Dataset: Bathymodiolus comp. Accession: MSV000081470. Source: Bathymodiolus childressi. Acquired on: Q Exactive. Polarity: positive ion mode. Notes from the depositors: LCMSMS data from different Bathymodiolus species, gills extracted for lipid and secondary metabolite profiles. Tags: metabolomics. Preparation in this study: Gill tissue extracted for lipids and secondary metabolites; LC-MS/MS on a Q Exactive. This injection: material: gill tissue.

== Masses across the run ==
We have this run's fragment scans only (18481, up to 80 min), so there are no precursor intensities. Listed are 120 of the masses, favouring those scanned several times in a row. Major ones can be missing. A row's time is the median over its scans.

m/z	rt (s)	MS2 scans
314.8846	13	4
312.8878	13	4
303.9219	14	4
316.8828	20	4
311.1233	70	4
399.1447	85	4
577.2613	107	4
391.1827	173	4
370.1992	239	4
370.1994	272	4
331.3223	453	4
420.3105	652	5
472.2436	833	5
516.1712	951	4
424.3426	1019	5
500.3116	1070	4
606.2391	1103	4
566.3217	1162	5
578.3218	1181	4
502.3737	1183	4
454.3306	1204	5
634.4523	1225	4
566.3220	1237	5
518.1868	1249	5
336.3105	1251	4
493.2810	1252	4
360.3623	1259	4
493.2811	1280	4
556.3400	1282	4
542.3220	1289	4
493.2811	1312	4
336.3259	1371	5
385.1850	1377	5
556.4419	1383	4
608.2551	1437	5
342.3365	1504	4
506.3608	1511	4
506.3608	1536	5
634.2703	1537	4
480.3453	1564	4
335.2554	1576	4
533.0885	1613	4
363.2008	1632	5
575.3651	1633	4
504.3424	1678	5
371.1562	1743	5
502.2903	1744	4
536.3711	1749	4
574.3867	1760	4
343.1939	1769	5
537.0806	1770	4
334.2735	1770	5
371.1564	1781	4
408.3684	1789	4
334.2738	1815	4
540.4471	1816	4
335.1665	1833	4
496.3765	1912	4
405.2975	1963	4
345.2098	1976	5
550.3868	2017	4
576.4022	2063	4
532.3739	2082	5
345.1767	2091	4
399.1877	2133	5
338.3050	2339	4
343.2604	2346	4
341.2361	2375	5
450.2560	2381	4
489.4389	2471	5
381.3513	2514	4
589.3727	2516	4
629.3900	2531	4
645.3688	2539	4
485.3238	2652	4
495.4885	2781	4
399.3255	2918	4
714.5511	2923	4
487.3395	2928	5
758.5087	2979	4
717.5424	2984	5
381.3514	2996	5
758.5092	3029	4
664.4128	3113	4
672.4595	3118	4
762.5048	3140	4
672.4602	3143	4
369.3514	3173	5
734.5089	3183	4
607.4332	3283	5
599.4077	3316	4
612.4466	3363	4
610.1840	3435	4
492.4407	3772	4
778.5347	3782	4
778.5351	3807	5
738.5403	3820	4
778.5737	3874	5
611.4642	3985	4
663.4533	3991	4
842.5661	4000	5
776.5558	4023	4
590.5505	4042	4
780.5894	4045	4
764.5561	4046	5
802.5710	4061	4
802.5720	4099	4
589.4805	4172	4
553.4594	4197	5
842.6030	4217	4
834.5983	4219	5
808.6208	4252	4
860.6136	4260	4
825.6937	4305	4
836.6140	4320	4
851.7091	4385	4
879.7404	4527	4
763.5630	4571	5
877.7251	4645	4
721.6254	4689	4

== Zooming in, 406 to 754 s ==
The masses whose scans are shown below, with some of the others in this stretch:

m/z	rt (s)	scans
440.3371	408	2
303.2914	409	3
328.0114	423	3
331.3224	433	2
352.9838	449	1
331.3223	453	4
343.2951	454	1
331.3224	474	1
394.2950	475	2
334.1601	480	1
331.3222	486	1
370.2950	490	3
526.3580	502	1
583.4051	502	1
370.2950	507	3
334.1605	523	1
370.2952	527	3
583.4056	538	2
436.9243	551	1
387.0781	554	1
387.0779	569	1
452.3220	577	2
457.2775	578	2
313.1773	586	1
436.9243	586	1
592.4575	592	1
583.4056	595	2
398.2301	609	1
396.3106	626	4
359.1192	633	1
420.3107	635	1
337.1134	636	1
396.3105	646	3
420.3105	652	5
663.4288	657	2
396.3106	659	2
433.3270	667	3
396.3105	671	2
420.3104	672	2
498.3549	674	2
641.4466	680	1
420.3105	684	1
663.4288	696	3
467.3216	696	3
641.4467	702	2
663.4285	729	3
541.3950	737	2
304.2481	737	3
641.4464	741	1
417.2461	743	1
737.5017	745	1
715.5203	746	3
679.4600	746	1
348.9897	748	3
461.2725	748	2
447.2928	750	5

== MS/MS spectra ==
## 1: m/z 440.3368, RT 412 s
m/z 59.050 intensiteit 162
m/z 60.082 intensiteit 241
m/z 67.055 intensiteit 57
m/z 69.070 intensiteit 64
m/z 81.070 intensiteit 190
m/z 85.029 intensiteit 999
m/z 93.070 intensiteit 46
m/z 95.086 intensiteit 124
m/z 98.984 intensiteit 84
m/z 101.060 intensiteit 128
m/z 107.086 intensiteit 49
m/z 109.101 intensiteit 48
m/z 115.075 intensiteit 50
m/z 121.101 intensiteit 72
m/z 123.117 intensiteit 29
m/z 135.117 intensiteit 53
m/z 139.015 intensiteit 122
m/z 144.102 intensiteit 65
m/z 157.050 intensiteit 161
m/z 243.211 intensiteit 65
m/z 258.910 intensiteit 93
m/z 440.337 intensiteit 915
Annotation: [M+H]+ of CAR 18:2;O, C25H45NO5 (rule-based lipid annotation).
Peak assignments: 59.050 = C3H7O+; 60.082 = C3H10N+; 67.055 = C5H7+; 69.070 = C5H9+; 81.070 = C6H9+; 85.029 = C4H5O2+; 93.070 = C7H9+; 95.086 = C7H11+; 101.060 = C5H9O2+; 107.086 = C8H11+; 109.101 = C8H13+; 115.075 = C6H11O2+; 121.101 = C9H13+; 135.117 = C10H15+; 144.102 = C7H14NO2+; 157.050 = C7H9O4+; 440.337 = C25H46NO5+ precursor

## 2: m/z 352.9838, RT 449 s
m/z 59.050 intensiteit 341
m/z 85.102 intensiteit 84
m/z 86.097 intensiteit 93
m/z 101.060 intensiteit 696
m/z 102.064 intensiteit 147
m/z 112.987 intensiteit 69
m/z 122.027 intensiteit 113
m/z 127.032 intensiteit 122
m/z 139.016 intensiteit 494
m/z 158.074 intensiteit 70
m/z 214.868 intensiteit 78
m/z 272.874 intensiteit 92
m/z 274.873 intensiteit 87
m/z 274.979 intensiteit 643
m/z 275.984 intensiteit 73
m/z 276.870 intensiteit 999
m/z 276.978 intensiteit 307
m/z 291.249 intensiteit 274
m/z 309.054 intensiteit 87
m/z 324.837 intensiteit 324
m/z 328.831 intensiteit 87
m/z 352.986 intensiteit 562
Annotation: Small ions: 101.060 C5H9O2+, 86.097 C5H12N+, 85.102 C6H13+, 59.050 C3H7O+.

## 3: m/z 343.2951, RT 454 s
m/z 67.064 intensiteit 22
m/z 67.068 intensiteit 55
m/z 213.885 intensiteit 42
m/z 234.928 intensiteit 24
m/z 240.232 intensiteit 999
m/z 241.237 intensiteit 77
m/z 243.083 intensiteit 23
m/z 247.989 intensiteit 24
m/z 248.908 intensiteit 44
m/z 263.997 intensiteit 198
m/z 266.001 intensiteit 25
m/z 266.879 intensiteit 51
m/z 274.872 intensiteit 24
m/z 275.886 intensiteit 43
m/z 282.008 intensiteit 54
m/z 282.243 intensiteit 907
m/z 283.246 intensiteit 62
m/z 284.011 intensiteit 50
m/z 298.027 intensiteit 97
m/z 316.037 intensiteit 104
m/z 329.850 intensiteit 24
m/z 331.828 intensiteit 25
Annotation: Composition C19H39N2O3+; not identified further.

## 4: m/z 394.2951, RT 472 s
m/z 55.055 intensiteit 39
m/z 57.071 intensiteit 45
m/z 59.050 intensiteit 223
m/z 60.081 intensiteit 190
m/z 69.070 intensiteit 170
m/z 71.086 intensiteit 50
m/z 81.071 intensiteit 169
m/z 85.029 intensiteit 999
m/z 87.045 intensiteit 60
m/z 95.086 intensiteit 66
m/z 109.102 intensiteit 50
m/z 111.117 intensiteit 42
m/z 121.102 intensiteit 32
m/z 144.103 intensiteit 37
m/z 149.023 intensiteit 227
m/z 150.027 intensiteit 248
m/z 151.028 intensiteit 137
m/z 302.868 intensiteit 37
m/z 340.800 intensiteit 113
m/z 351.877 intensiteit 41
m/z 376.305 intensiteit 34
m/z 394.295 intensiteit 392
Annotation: Composition C23H40NO4+; not identified further. Class: Fatty Acyls.
Peak assignments: 57.071 = C4H9+; 59.050 = C3H7O+; 60.081 = C3H10N+; 69.070 = C5H9+; 71.086 = C5H11+; 81.071 = C6H9+; 85.029 = C4H5O2+; 87.045 = C4H7O2+; 95.086 = C7H11+; 109.102 = C8H13+; 111.117 = C8H15+; 394.295 = C23H40NO4+ precursor

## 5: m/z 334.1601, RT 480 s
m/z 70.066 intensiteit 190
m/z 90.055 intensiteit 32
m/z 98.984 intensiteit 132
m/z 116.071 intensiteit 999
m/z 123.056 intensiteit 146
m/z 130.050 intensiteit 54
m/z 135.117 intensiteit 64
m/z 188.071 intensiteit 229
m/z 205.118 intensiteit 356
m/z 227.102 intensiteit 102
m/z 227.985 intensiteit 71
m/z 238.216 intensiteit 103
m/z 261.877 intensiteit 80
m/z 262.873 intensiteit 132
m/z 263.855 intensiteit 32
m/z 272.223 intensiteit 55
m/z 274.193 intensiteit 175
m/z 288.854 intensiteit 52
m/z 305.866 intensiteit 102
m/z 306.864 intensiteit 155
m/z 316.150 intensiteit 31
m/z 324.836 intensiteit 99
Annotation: Best ion formula, uncertain: C13H24N3O7+.
Peak assignments: 70.066 = C4H8N+; 116.071 = C5H10NO2+; 123.056 = C6H7N2O+; 130.050 = C5H8NO3+; 135.117 = C10H15+; 188.071 = C11H10NO2+; 205.118 = C8H17N2O4+

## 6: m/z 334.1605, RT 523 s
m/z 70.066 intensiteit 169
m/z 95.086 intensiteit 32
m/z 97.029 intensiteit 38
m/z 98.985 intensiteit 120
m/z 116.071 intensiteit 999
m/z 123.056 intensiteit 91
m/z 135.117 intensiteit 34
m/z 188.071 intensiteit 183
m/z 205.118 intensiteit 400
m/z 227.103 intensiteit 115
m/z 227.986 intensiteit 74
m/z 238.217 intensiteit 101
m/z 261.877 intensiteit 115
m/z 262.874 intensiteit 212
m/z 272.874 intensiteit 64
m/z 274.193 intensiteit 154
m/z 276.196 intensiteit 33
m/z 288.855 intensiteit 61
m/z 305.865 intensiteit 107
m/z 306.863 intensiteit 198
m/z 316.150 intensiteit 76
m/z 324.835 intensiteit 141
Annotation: Losses from the precursor: C5H7NO3 to 205.118. Small ions: 123.056 C6H7N2O+, 116.071 C5H10NO2+, 70.066 C4H8N+. Ranked ion formulas (unconfirmed): C13H24N3O7+ 0.37.

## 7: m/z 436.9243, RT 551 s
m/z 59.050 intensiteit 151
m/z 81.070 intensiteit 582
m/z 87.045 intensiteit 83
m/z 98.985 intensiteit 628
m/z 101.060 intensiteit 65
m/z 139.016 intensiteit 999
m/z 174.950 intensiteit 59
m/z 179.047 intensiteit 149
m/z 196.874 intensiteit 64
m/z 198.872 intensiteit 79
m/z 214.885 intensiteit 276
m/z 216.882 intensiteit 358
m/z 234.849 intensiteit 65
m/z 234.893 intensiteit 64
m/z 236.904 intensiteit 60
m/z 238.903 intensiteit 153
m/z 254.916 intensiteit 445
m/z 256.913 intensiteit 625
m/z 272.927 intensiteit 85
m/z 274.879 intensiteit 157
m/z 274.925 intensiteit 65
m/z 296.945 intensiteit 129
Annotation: Reads as inorganic or metal-containing ion.

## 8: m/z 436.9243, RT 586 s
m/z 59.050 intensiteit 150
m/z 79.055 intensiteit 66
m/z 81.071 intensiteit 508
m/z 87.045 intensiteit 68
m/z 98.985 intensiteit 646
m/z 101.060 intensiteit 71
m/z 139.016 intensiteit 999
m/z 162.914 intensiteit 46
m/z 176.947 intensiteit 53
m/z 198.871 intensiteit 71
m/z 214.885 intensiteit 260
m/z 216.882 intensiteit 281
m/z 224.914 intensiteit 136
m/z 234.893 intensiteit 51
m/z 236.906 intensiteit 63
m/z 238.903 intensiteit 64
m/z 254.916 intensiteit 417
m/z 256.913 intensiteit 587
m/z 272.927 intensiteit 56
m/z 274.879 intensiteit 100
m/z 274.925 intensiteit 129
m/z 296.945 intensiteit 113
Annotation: Reads as inorganic or metal-containing ion.

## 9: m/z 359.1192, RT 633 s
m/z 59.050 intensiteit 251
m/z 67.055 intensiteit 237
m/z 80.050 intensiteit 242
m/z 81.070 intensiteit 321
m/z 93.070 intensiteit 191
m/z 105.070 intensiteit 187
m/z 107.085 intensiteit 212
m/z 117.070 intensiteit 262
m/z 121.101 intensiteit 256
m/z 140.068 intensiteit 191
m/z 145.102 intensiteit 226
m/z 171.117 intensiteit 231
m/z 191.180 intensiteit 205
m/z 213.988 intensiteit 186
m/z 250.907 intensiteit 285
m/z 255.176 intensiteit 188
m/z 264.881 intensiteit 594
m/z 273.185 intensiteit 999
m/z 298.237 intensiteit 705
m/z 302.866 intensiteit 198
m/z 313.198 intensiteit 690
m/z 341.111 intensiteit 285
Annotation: Losses from the precursor: H2O to 341.111. Small ions: 145.102 C11H13+, 121.101 C9H13+, 117.070 C9H9+, 105.070 C8H9+, 93.070 C7H9+, 81.070 C6H9+, 80.050 C5H6N+, 67.055 C5H7+.

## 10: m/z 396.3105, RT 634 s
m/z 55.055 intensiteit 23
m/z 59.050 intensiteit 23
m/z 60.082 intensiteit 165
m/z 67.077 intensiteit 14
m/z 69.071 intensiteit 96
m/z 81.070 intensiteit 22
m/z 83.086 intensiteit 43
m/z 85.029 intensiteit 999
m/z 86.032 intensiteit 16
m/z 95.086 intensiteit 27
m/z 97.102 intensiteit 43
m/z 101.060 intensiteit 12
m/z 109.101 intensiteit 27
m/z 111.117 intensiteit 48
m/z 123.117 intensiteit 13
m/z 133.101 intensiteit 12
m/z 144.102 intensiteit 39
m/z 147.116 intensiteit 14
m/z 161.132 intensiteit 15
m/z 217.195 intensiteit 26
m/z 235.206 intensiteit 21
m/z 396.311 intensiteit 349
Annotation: Composition C23H42NO4+; not identified further. Class: Fatty Acyls.
Peak assignments: 60.082 = C3H10N+; 69.071 = C5H9+; 83.086 = C6H11+; 85.029 = C4H5O2+; 97.102 = C7H13+; 111.117 = C8H15+; 396.311 = C23H42NO4+ precursor

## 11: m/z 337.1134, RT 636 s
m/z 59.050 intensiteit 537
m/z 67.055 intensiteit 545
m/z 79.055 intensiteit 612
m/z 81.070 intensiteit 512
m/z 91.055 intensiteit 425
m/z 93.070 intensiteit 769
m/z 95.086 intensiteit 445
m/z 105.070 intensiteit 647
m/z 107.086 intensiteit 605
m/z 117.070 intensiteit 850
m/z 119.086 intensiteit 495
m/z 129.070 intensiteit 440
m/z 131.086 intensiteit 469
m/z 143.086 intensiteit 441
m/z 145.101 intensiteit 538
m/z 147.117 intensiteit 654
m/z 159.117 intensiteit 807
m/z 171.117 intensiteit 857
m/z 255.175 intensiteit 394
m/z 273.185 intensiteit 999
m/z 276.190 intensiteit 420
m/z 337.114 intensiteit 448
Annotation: Small ions: 131.086 C10H11+, 129.070 C10H9+, 119.086 C9H11+, 117.070 C9H9+, 107.086 C8H11+, 105.070 C8H9+, 95.086 C7H11+, 93.070 C7H9+, 91.055 C7H7+, 81.070 C6H9+, 79.055 C6H7+, 67.055 C5H7+.

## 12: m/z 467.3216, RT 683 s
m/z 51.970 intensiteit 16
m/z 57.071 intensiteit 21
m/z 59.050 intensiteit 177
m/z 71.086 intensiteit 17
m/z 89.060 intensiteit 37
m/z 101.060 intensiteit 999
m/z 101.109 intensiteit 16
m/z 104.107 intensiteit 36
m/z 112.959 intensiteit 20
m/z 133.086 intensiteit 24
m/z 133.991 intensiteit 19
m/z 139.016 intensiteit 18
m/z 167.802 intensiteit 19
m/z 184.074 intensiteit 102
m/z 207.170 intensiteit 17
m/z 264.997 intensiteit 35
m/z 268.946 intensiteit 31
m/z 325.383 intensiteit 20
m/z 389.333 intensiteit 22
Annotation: Best ion formula, uncertain: C23H47O9+.
Possible structures for C23H46O9 [M+H]+ (probability): CC(=O)OC(C)COC(C)COC(C)COC(C)COC(C)COC(C)COC(C)CO (in silico) 11%; other 89%
Peak assignments: 59.050 = C3H7O+; 101.060 = C5H9O2+

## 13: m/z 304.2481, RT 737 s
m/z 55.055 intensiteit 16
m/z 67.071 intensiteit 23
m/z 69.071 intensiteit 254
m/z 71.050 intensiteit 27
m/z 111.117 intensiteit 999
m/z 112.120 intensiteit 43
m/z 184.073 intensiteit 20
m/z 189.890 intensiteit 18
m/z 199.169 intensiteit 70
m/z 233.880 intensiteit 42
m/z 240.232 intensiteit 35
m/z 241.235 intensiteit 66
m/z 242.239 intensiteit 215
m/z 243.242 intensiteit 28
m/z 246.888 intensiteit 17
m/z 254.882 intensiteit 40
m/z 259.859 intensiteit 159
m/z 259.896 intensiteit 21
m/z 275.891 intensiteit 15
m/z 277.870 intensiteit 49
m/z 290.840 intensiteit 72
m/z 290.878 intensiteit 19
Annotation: Tentatively 2,2,4-Trimethyl-1,3-pentadienol diisobutyrate, CC(C)C(=O)OCC(C)(C)C(OC(=O)C(C)C)C(C)C (C16H30O4, [M+NH4]+).
Possible structures for C16H30O4 [M+NH4]+ (probability): 2,2,4-Trimethyl-1,3-pentadienol diisobutyrate, CC(C)C(=O)OCC(C)(C)C(OC(=O)C(C)C)C(C)C 69%; (3-butanoyloxy-2,2,4-trimethylpentyl) butanoate, CCCC(=O)OCC(C)(C)C(OC(=O)CCC)C(C)C 5%; other 26%
Peak assignments: 69.071 = C5H9+; 111.117 = C8H15+

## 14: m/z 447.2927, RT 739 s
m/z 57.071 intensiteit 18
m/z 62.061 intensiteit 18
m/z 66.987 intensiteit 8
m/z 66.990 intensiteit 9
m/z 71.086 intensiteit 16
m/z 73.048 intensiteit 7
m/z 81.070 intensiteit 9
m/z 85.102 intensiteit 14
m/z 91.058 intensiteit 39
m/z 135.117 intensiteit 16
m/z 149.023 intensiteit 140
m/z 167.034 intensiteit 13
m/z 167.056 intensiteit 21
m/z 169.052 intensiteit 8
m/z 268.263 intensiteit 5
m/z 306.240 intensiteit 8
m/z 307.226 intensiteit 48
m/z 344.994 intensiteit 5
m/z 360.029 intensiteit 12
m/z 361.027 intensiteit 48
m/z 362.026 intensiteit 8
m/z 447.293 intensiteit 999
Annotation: Composition C21H44NaO8+; not identified further. Another ion of the same compound would help confirm this.

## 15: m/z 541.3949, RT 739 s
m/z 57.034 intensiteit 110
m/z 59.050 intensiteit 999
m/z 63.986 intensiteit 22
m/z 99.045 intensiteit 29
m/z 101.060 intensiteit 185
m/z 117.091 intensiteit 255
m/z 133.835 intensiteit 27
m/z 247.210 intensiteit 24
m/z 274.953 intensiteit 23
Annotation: Likely PPG (9), CC(O)COC(C)COC(C)COC(C)COC(C)COC(C)COC(C)COC(C)COC(C)CO (C27H56O10, [M+H]+). Class: Organooxygen compounds.
Possible structures for C27H56O10 [M+H]+ (probability): PPG (9), CC(O)COC(C)COC(C)COC(C)COC(C)COC(C)COC(C)COC(C)COC(C)CO 71%; other 29%
Peak assignments: 57.034 = C3H5O+; 59.050 = C3H7O+; 101.060 = C5H9O2+; 117.091 = C6H13O2+

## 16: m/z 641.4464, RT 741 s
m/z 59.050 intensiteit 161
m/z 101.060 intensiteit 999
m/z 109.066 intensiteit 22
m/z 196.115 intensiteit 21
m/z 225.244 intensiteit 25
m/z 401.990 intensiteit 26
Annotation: Best ion formula, uncertain: C32H65O12+.
Possible structures for C32H64O12 [M+H]+ (probability): CCCCCCCCCOCCOCCOCCOCCOCCOCCOCCOCCOCCOCCOCC1CO1 27%; other 73%
Peak assignments: 59.050 = C3H7O+; 101.060 = C5H9O2+

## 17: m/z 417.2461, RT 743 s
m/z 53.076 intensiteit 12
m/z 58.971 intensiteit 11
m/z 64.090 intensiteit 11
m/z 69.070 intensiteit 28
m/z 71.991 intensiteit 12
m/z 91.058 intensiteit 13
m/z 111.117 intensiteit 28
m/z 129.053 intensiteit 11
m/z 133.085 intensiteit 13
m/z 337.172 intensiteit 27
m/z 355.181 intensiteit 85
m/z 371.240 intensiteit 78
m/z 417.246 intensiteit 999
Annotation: Small ions: 111.117 C8H15+, 69.070 C5H9+.

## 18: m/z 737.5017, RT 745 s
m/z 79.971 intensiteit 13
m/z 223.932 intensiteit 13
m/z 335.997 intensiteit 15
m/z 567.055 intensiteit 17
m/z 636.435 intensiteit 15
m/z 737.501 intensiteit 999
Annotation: Composition C36H74NaO13+; not identified further. Another ion of the same compound would help confirm this.

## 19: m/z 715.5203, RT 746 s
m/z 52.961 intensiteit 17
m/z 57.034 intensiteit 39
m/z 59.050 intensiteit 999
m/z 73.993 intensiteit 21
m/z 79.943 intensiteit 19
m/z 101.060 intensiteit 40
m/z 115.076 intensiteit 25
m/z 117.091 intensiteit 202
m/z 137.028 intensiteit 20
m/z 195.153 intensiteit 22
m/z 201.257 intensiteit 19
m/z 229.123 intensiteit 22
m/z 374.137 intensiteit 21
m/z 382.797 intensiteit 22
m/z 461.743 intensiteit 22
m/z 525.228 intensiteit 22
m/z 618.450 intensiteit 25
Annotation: Likely PPG (12), CC(O)COC(C)COC(C)COC(C)COC(C)COC(C)COC(C)COC(C)COC(C)COC(C)COC(C)COC(C)CO (C36H74O13, [M+H]+). Class: Organooxygen compounds.
Possible structures for C36H74O13 [M+H]+ (probability): PPG (12), CC(O)COC(C)COC(C)COC(C)COC(C)COC(C)COC(C)COC(C)COC(C)COC(C)COC(C)COC(C)CO 88%; other 12%
Peak assignments: 59.050 = C3H7O+; 101.060 = C5H9O2+; 117.091 = C6H13O2+

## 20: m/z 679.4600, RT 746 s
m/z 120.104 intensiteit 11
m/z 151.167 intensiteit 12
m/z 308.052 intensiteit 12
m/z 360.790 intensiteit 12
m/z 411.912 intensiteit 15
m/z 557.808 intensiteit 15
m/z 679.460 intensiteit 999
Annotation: Composition C33H68NaO12+; not identified further. Another ion of the same compound would help confirm this.

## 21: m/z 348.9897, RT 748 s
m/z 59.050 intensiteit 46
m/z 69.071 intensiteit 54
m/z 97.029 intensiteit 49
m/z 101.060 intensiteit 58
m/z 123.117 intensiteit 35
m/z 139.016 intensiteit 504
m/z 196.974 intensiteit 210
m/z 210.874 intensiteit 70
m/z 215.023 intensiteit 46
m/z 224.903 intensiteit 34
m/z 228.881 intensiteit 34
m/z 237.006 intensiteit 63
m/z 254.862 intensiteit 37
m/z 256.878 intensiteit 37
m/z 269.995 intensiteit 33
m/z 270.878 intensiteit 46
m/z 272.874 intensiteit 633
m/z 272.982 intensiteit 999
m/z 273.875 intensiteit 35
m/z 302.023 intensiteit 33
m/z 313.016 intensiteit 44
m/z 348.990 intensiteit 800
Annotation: Composition C9H18Cl3NaO4P+; not identified further.

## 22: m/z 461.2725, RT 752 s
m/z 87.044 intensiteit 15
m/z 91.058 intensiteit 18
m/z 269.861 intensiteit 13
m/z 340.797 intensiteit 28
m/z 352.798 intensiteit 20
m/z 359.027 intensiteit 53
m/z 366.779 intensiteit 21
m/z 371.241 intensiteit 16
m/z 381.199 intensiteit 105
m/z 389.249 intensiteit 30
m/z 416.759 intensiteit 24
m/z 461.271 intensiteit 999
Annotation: Best ion formula, uncertain: C21H42NaO9+. The call may need more than this one scan.

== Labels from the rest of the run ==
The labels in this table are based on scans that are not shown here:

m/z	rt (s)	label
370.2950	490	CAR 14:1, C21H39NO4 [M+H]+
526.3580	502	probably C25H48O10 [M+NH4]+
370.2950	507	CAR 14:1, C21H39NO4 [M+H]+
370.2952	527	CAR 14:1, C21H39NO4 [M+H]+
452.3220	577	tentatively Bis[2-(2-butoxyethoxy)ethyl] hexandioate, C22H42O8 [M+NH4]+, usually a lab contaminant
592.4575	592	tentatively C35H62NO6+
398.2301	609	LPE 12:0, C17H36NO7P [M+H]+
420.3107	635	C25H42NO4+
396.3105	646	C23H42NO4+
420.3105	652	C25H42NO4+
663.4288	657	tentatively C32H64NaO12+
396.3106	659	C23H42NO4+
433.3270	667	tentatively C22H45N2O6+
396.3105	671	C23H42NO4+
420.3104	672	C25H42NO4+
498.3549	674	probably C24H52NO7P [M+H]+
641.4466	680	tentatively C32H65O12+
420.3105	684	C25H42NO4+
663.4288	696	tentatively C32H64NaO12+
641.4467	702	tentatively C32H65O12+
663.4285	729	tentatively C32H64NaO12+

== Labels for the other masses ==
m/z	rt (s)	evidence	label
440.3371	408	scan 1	CAR 18:2;O, C25H45NO5 [M+H]+
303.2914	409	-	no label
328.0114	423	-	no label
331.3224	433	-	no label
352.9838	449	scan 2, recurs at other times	no label (perhaps background, or a peak's tail)
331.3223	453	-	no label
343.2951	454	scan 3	probably C19H39N2O3+
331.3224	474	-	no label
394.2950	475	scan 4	C23H40NO4+
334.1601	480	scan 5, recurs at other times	tentatively C13H24N3O7+ (perhaps background, or a peak's tail)
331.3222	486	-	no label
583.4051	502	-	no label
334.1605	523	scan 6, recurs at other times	no label (perhaps background, or a peak's tail)
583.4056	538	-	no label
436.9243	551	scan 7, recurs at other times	probably an inorganic or metal-containing ion (perhaps background, or a peak's tail)
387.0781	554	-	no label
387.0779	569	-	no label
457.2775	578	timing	probably [M+Na]+ of the molecule that gives 452.3220 (tentatively Bis[2-(2-butoxyethoxy)ethyl] hexandioate), usually a lab contaminant
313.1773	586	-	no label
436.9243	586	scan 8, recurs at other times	probably an inorganic or metal-containing ion (perhaps background, or a peak's tail)
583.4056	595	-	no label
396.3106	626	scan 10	C23H42NO4+
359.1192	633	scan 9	no label
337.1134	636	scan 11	no label
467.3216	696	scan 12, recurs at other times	tentatively C23H47O9+ (perhaps background, or a peak's tail)
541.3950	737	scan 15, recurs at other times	likely PPG (9), C27H56O10 [M+H]+, usually a lab contaminant (perhaps background, or a peak's tail)
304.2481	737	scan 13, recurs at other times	tentatively 2,2,4-Trimethyl-1,3-pentadienol diisobutyrate, C16H30O4 [M+NH4]+, usually a lab contaminant (perhaps background, or a peak's tail)
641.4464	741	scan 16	tentatively C32H65O12+
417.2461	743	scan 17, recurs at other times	no label (perhaps background, or a peak's tail)
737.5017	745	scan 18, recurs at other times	probably C36H74NaO13+ (perhaps background, or a peak's tail)
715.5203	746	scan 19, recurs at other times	likely PPG (12), C36H74O13 [M+H]+, usually a lab contaminant (perhaps background, or a peak's tail)
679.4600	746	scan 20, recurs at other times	probably C33H68NaO12+ (perhaps background, or a peak's tail)
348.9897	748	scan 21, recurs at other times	probably C9H18Cl3NaO4P+ (perhaps background, or a peak's tail)
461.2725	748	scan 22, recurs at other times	tentatively C21H42NaO9+ (perhaps background, or a peak's tail)
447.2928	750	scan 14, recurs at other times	probably C21H44NaO8+ (perhaps background, or a peak's tail)

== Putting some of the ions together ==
- At 577 s, 2 masses probably come from one molecule, tentatively Bis[2-(2-butoxyethoxy)ethyl] hexandioate (C22H42O8), usually a lab contaminant: 452.3220 [M+NH4]+ and 457.2775 [M+Na]+.